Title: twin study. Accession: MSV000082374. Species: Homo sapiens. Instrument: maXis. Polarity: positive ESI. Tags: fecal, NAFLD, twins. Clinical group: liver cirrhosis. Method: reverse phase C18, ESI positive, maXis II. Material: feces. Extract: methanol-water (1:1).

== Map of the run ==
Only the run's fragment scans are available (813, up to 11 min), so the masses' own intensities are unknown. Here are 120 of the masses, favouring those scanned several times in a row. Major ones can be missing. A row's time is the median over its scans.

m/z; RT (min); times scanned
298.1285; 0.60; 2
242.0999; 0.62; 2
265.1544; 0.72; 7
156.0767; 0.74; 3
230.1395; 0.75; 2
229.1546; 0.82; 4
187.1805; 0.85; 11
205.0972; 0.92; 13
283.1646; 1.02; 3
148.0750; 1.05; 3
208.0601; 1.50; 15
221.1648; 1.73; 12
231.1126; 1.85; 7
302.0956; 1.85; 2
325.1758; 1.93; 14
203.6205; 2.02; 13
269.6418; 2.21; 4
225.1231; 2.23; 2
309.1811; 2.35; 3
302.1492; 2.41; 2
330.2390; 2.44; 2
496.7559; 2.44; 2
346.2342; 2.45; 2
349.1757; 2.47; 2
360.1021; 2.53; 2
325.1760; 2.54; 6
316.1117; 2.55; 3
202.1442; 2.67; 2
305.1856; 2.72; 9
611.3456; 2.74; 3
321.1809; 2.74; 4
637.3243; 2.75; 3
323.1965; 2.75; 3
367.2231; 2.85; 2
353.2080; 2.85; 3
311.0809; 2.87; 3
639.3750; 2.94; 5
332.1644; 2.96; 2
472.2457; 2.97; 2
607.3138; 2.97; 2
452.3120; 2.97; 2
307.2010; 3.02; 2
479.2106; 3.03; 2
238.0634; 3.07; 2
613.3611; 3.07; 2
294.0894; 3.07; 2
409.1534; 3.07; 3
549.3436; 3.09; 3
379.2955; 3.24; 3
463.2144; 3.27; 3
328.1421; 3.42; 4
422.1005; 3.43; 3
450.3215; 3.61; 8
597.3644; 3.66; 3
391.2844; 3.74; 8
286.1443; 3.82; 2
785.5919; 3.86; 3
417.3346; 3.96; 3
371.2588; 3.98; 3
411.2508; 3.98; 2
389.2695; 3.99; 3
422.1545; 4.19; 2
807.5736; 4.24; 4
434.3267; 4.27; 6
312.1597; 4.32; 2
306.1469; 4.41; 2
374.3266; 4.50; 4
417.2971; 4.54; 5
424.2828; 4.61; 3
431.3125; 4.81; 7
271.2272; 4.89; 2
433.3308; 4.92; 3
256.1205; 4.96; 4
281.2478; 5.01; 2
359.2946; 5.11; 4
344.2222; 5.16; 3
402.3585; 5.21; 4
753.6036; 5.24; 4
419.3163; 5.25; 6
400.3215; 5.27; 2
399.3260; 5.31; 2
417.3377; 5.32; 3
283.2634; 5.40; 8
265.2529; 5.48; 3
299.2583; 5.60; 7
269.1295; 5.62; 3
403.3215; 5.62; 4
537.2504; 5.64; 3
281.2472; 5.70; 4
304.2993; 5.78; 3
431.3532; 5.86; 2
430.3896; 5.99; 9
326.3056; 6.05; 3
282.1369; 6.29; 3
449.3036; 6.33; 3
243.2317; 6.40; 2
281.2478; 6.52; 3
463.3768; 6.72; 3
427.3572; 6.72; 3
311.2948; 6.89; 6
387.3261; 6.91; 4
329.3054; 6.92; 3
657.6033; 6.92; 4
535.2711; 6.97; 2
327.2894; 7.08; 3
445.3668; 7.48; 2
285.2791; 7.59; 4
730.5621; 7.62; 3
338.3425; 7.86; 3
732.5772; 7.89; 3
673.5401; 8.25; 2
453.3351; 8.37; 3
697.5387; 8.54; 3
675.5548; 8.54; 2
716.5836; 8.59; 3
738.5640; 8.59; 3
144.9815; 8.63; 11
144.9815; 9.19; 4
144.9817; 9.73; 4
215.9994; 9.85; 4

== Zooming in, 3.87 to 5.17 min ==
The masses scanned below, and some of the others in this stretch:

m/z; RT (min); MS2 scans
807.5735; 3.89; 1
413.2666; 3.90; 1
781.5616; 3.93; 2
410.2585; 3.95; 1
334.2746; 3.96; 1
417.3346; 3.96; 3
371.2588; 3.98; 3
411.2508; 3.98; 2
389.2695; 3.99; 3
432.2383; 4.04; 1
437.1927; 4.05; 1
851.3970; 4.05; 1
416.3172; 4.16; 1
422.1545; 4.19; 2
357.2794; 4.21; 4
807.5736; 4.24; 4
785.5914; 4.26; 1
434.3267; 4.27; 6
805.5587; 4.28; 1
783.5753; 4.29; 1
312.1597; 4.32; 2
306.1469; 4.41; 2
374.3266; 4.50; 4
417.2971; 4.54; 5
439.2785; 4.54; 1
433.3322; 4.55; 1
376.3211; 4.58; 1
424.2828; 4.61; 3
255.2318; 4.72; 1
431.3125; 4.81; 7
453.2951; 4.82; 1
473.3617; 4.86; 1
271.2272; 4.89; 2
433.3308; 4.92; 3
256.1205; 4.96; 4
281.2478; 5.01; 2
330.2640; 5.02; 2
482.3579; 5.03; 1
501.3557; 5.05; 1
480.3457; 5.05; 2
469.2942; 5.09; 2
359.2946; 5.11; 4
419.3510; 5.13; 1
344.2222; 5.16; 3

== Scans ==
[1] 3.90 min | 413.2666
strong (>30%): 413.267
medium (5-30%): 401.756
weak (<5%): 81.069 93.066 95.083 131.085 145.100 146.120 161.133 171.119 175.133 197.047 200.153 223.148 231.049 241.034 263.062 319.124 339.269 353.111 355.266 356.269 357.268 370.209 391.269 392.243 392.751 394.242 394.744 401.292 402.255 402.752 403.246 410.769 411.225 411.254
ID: Tentative composition C24H38NaO4+. A better scan would help confirm this.

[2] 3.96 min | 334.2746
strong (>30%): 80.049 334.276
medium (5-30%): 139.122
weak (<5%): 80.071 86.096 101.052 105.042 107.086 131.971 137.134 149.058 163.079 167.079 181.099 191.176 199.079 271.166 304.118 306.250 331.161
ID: Tentative formulas, best first: C21H36NO2+, score 0.09. Low-mass fragments fit 107.086 C8H11+, 86.096 C5H12N+, 80.049 C5H6N+.

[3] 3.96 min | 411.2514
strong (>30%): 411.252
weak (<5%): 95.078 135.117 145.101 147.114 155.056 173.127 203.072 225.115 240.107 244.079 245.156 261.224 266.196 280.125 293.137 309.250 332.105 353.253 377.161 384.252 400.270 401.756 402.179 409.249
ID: Tentative composition C24H36NaO4+. A better scan would help confirm this.

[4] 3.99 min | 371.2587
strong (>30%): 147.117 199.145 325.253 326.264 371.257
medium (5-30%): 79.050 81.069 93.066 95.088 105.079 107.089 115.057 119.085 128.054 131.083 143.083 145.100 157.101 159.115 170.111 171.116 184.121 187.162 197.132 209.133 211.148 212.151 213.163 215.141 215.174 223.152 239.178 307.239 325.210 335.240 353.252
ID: Composition C24H35O3+; not identified further.

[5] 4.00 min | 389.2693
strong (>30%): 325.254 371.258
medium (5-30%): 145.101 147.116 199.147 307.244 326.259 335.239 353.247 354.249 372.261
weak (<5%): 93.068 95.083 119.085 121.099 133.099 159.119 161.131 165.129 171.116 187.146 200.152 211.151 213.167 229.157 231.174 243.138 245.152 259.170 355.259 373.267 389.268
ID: Tentatively 3,12-Diketocholanic acid, CC(CCC(=O)O)C1CCC2C3CCC4CC(=O)CCC4(C)C3CC(=O)C12C or a related isomer (C24H36O4, [M+H]+). Estimated probability 0.51. Likely class: Steroids and steroid derivatives.
Chance of each structure for C24H36O4 [M+H]+:
32% 3,12-Diketocholanic acid, CC(CCC(=O)O)C1CCC2C3CCC4CC(=O)CCC4(C)C3CC(=O)C12C
5% 7,12-Dioxo-5beta-cholan-24-oic acid, CC(CCC(=O)O)C1CCC2C3C(=O)CC4CCCCC4(C)C3CC(=O)C12C
63% none of these
Annotated peaks:
145.101 = C11H13+
147.116 = C11H15+
199.147 = C15H19+
353.247 = C24H33O2+
371.258 = C24H35O3+
389.268 = C24H37O4+ (precursor)

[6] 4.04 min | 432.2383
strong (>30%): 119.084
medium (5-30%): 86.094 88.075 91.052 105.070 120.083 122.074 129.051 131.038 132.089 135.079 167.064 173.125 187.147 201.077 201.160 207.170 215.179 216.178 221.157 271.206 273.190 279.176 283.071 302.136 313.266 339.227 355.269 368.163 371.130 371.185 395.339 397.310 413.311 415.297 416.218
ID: Tentative composition C24H34NO6+. Much of the strong signal is not assigned to this ion.

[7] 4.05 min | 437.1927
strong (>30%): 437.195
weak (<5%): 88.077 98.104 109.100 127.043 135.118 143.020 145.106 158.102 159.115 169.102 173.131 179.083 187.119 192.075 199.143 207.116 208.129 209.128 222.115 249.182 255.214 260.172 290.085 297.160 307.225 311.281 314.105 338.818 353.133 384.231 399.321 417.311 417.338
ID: Tentative composition C24H30NaO6+. A better scan would help confirm this.

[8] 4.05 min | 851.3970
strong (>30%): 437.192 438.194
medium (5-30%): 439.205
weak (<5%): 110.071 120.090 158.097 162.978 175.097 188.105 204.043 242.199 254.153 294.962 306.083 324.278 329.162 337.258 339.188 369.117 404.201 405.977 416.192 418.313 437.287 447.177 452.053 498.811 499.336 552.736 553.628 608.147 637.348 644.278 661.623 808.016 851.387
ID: Tentatively Dimethyldibenzylidene sorbitol, Cc1ccc(C2OC3COC(c4ccc(C)c(C)c4)OC3C(C(O)CO)O2)cc1C or a related isomer (C24H30O6, [2M+Na]+). Another ion of the same compound would help confirm this. Estimated probability 0.66.
Annotated peaks:
437.192 = C24H30NaO6+
439.205 = C33H27O+
851.387 = C48H60NaO12+ (precursor)

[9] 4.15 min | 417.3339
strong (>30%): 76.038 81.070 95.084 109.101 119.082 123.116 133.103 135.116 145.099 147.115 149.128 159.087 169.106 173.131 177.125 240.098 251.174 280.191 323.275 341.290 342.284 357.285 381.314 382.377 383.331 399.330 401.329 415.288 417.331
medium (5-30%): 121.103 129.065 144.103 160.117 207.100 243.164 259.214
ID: Tentative composition C27H45O3+. A better scan would help confirm this. Much of the strong signal is not assigned to this ion.

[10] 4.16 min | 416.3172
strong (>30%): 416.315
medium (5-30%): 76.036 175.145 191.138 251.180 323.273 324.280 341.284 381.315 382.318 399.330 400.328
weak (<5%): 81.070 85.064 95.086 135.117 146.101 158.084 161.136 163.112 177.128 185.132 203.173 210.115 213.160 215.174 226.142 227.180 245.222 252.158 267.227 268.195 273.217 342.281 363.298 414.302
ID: Tentative composition C26H42NO3+. Another ion of the same compound would help confirm this.

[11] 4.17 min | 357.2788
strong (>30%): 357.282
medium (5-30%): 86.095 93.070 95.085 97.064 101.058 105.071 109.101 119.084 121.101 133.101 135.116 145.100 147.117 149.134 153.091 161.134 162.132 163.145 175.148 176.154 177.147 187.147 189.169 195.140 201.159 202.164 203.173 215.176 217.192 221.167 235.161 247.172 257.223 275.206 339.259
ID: Low-mass fragments fit 147.117 C11H15+, 145.100 C11H13+, 133.101 C10H13+, 121.101 C9H13+, 109.101 C8H13+, 95.085 C7H11+, 93.070 C7H9+.

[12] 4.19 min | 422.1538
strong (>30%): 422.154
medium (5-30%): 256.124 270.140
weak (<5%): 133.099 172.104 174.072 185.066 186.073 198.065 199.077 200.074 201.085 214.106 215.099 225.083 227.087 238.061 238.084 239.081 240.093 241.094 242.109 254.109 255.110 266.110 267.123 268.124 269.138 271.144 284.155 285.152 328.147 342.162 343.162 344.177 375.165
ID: Likely formula C20H24FN3O4S ([M+H]+, ion C20H25FN3O4S+). Estimated probability 0.74. Likely class: Organonitrogen compounds.
Chance of each structure for C20H24FN3O4S [M+H]+:
22% CC(C)c1nc(N(C)S(C)(=O)=O)nc(-c2ccc(F)cc2)c1C=CC1OCCO1
6% CCOC(=O)C=Cc1c(-c2ccc(F)cc2)nc(N(C)S(C)(=O)=O)nc1C(C)C
72% none of these
Annotated peaks:
185.066 = C9H12FNS+•
198.065 = C11H8N3O+
201.085 = C9H14FN2S+
214.106 = C11H17FNS+
227.087 = C15H12FO+
238.084 = C7H16N3O4S+
239.081 = C14H11N2O2+
240.093 = C14H11FN3+
256.124 = C15H15FN3+
268.124 = C16H15FN3+
284.155 = C17H19FN3+
344.177 = C19H23FN3O2+
422.154 = C20H25FN3O4S+ (precursor)

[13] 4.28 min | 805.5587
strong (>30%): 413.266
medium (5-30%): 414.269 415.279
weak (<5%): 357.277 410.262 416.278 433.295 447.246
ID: Tentative composition C48H78NaO8+. Another ion of the same compound would help confirm this. Estimated probability 0.73.

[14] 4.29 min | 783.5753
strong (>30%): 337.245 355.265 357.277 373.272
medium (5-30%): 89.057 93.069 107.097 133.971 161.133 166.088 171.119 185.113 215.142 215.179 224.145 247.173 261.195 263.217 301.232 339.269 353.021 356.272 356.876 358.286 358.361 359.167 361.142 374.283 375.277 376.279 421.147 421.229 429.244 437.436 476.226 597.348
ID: Tentative composition C48H79O8+.

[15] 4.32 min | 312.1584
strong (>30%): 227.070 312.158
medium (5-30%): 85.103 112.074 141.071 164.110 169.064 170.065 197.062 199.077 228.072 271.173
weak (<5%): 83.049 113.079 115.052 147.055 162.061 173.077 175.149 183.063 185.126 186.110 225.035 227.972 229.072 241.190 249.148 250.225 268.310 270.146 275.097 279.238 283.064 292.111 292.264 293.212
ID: Composition C19H22NO3+; not identified further. A better scan would help confirm this. Estimated probability 0.97.
Annotated peaks:
169.064 = C12H9O+
227.070 = C14H11O3+
312.158 = C19H22NO3+ (precursor)

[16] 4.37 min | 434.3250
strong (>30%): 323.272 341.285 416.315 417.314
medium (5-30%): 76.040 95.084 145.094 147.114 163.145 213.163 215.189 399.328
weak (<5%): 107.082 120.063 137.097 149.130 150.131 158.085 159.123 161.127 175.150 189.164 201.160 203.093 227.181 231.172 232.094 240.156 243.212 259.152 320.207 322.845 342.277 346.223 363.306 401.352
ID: Tentatively Glycolithocholic acid, CC(CCC(=O)NCC(=O)O)C1CCC2C3CCC4CC(O)CCC4(C)C3CCC12C or a related isomer (C26H43NO4, [M+H]+). A better scan would help confirm this. Estimated probability 0.63.
Chance of each structure for C26H43NO4 [M+H]+:
24% Glycolithocholic acid, CC(CCC(=O)NCC(=O)O)C1CCC2C3CCC4CC(O)CCC4(C)C3CCC12C
76% none of these
Annotated peaks:
76.040 = C2H6NO2+
95.084 = C7H11+
213.163 = C16H21+
323.272 = C24H35+
416.315 = C26H42NO3+

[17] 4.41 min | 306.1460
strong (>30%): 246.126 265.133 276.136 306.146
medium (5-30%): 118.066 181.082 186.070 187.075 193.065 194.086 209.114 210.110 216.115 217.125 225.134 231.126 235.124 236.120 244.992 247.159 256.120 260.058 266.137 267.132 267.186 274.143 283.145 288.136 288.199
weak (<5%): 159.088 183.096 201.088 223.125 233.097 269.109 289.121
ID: Tentative composition C18H21NNaO2+. Estimated probability 0.57.
Annotated peaks:
187.075 = C12H11O2+
193.065 = C14H9O+
201.088 = C11H14NaO2+
231.126 = C14H17NO2+•
233.097 = C17H13O+
246.126 = C16H17NNa+
276.136 = C17H19NNaO+
288.136 = C18H19NNaO+
306.146 = C18H21NNaO2+ (precursor)

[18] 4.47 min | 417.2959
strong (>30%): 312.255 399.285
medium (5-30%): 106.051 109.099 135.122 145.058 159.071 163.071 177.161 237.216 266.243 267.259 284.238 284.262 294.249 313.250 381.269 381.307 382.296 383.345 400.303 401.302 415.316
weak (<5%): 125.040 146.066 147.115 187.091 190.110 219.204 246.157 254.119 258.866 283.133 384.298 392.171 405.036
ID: Tentative composition C21H41N2O6+. A better scan would help confirm this.

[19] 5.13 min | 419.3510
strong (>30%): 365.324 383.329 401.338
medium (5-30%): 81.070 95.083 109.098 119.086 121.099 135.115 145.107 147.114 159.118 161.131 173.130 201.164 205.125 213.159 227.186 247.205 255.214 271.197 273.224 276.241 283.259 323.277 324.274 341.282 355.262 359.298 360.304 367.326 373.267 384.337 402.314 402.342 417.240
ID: Composition C27H47O3+; not identified further.

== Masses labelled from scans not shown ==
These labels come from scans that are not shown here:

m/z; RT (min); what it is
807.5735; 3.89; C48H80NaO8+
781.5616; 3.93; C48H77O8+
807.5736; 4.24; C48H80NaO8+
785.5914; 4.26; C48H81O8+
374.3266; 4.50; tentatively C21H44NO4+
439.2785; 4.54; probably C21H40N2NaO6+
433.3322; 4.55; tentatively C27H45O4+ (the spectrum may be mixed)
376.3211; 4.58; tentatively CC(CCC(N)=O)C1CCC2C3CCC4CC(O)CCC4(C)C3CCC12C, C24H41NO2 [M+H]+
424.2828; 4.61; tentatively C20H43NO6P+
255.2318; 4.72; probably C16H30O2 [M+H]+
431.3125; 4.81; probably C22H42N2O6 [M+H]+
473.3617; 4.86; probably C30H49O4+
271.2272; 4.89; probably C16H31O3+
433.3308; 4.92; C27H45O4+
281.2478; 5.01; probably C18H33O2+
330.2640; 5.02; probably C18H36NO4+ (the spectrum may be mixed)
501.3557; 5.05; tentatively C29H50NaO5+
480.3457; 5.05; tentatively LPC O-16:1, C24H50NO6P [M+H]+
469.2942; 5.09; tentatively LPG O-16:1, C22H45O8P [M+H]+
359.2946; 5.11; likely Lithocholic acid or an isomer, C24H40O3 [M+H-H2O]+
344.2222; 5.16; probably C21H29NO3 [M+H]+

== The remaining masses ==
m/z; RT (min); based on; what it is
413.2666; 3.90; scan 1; tentatively C24H38NaO4+
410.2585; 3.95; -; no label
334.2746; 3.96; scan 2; no label
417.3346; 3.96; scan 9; tentatively C27H45O3+ (the spectrum may be mixed)
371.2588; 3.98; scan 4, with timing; probably [M+H-H2O]+ of the molecule that gives 389.2695 (tentatively 3,12-Diketocholanic acid or an isomer)
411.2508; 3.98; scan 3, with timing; probably [M+Na]+ of the molecule that gives 389.2695 (tentatively 3,12-Diketocholanic acid or an isomer)
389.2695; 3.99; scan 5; tentatively 3,12-Diketocholanic acid or an isomer, C24H36O4 [M+H]+
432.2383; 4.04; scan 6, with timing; probably [M+NH4]+ of the molecule that gives 851.3970 (tentatively Dimethyldibenzylidene sorbitol or an isomer)
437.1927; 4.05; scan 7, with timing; probably [M+Na]+ of the molecule that gives 851.3970 (tentatively Dimethyldibenzylidene sorbitol or an isomer)
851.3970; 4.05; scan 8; tentatively Dimethyldibenzylidene sorbitol or an isomer, C24H30O6 [2M+Na]+
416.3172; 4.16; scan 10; tentatively C26H42NO3+
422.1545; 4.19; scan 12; probably C20H24FN3O4S [M+H]+
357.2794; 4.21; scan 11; no label
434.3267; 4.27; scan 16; tentatively Glycolithocholic acid or an isomer, C26H43NO4 [M+H]+
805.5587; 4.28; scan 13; tentatively C48H78NaO8+
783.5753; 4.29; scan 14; tentatively C48H79O8+
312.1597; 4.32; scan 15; probably C19H22NO3+
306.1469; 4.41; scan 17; tentatively C18H21NNaO2+
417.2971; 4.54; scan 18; tentatively C21H41N2O6+
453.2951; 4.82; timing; probably [M+Na]+ of the molecule that gives 431.3125 (C22H42N2O6)
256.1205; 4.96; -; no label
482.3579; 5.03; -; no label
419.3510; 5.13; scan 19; probably C27H47O3+

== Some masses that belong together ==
- At 3.99 min, 3 masses probably come from one molecule, tentatively 3,12-Diketocholanic acid or an isomer (C24H36O4): 389.2695 [M+H]+, 411.2508 [M+Na]+ and 371.2588 [M+H-H2O]+.
- At 4.05 min, 3 masses probably come from one molecule, tentatively Dimethyldibenzylidene sorbitol or an isomer (C24H30O6): 851.3970 [2M+Na]+, 437.1927 [M+Na]+ and 432.2383 [M+NH4]+.
- At 4.81 min, 2 masses probably come from one molecule, C22H42N2O6: 431.3125 [M+H]+ and 453.2951 [M+Na]+.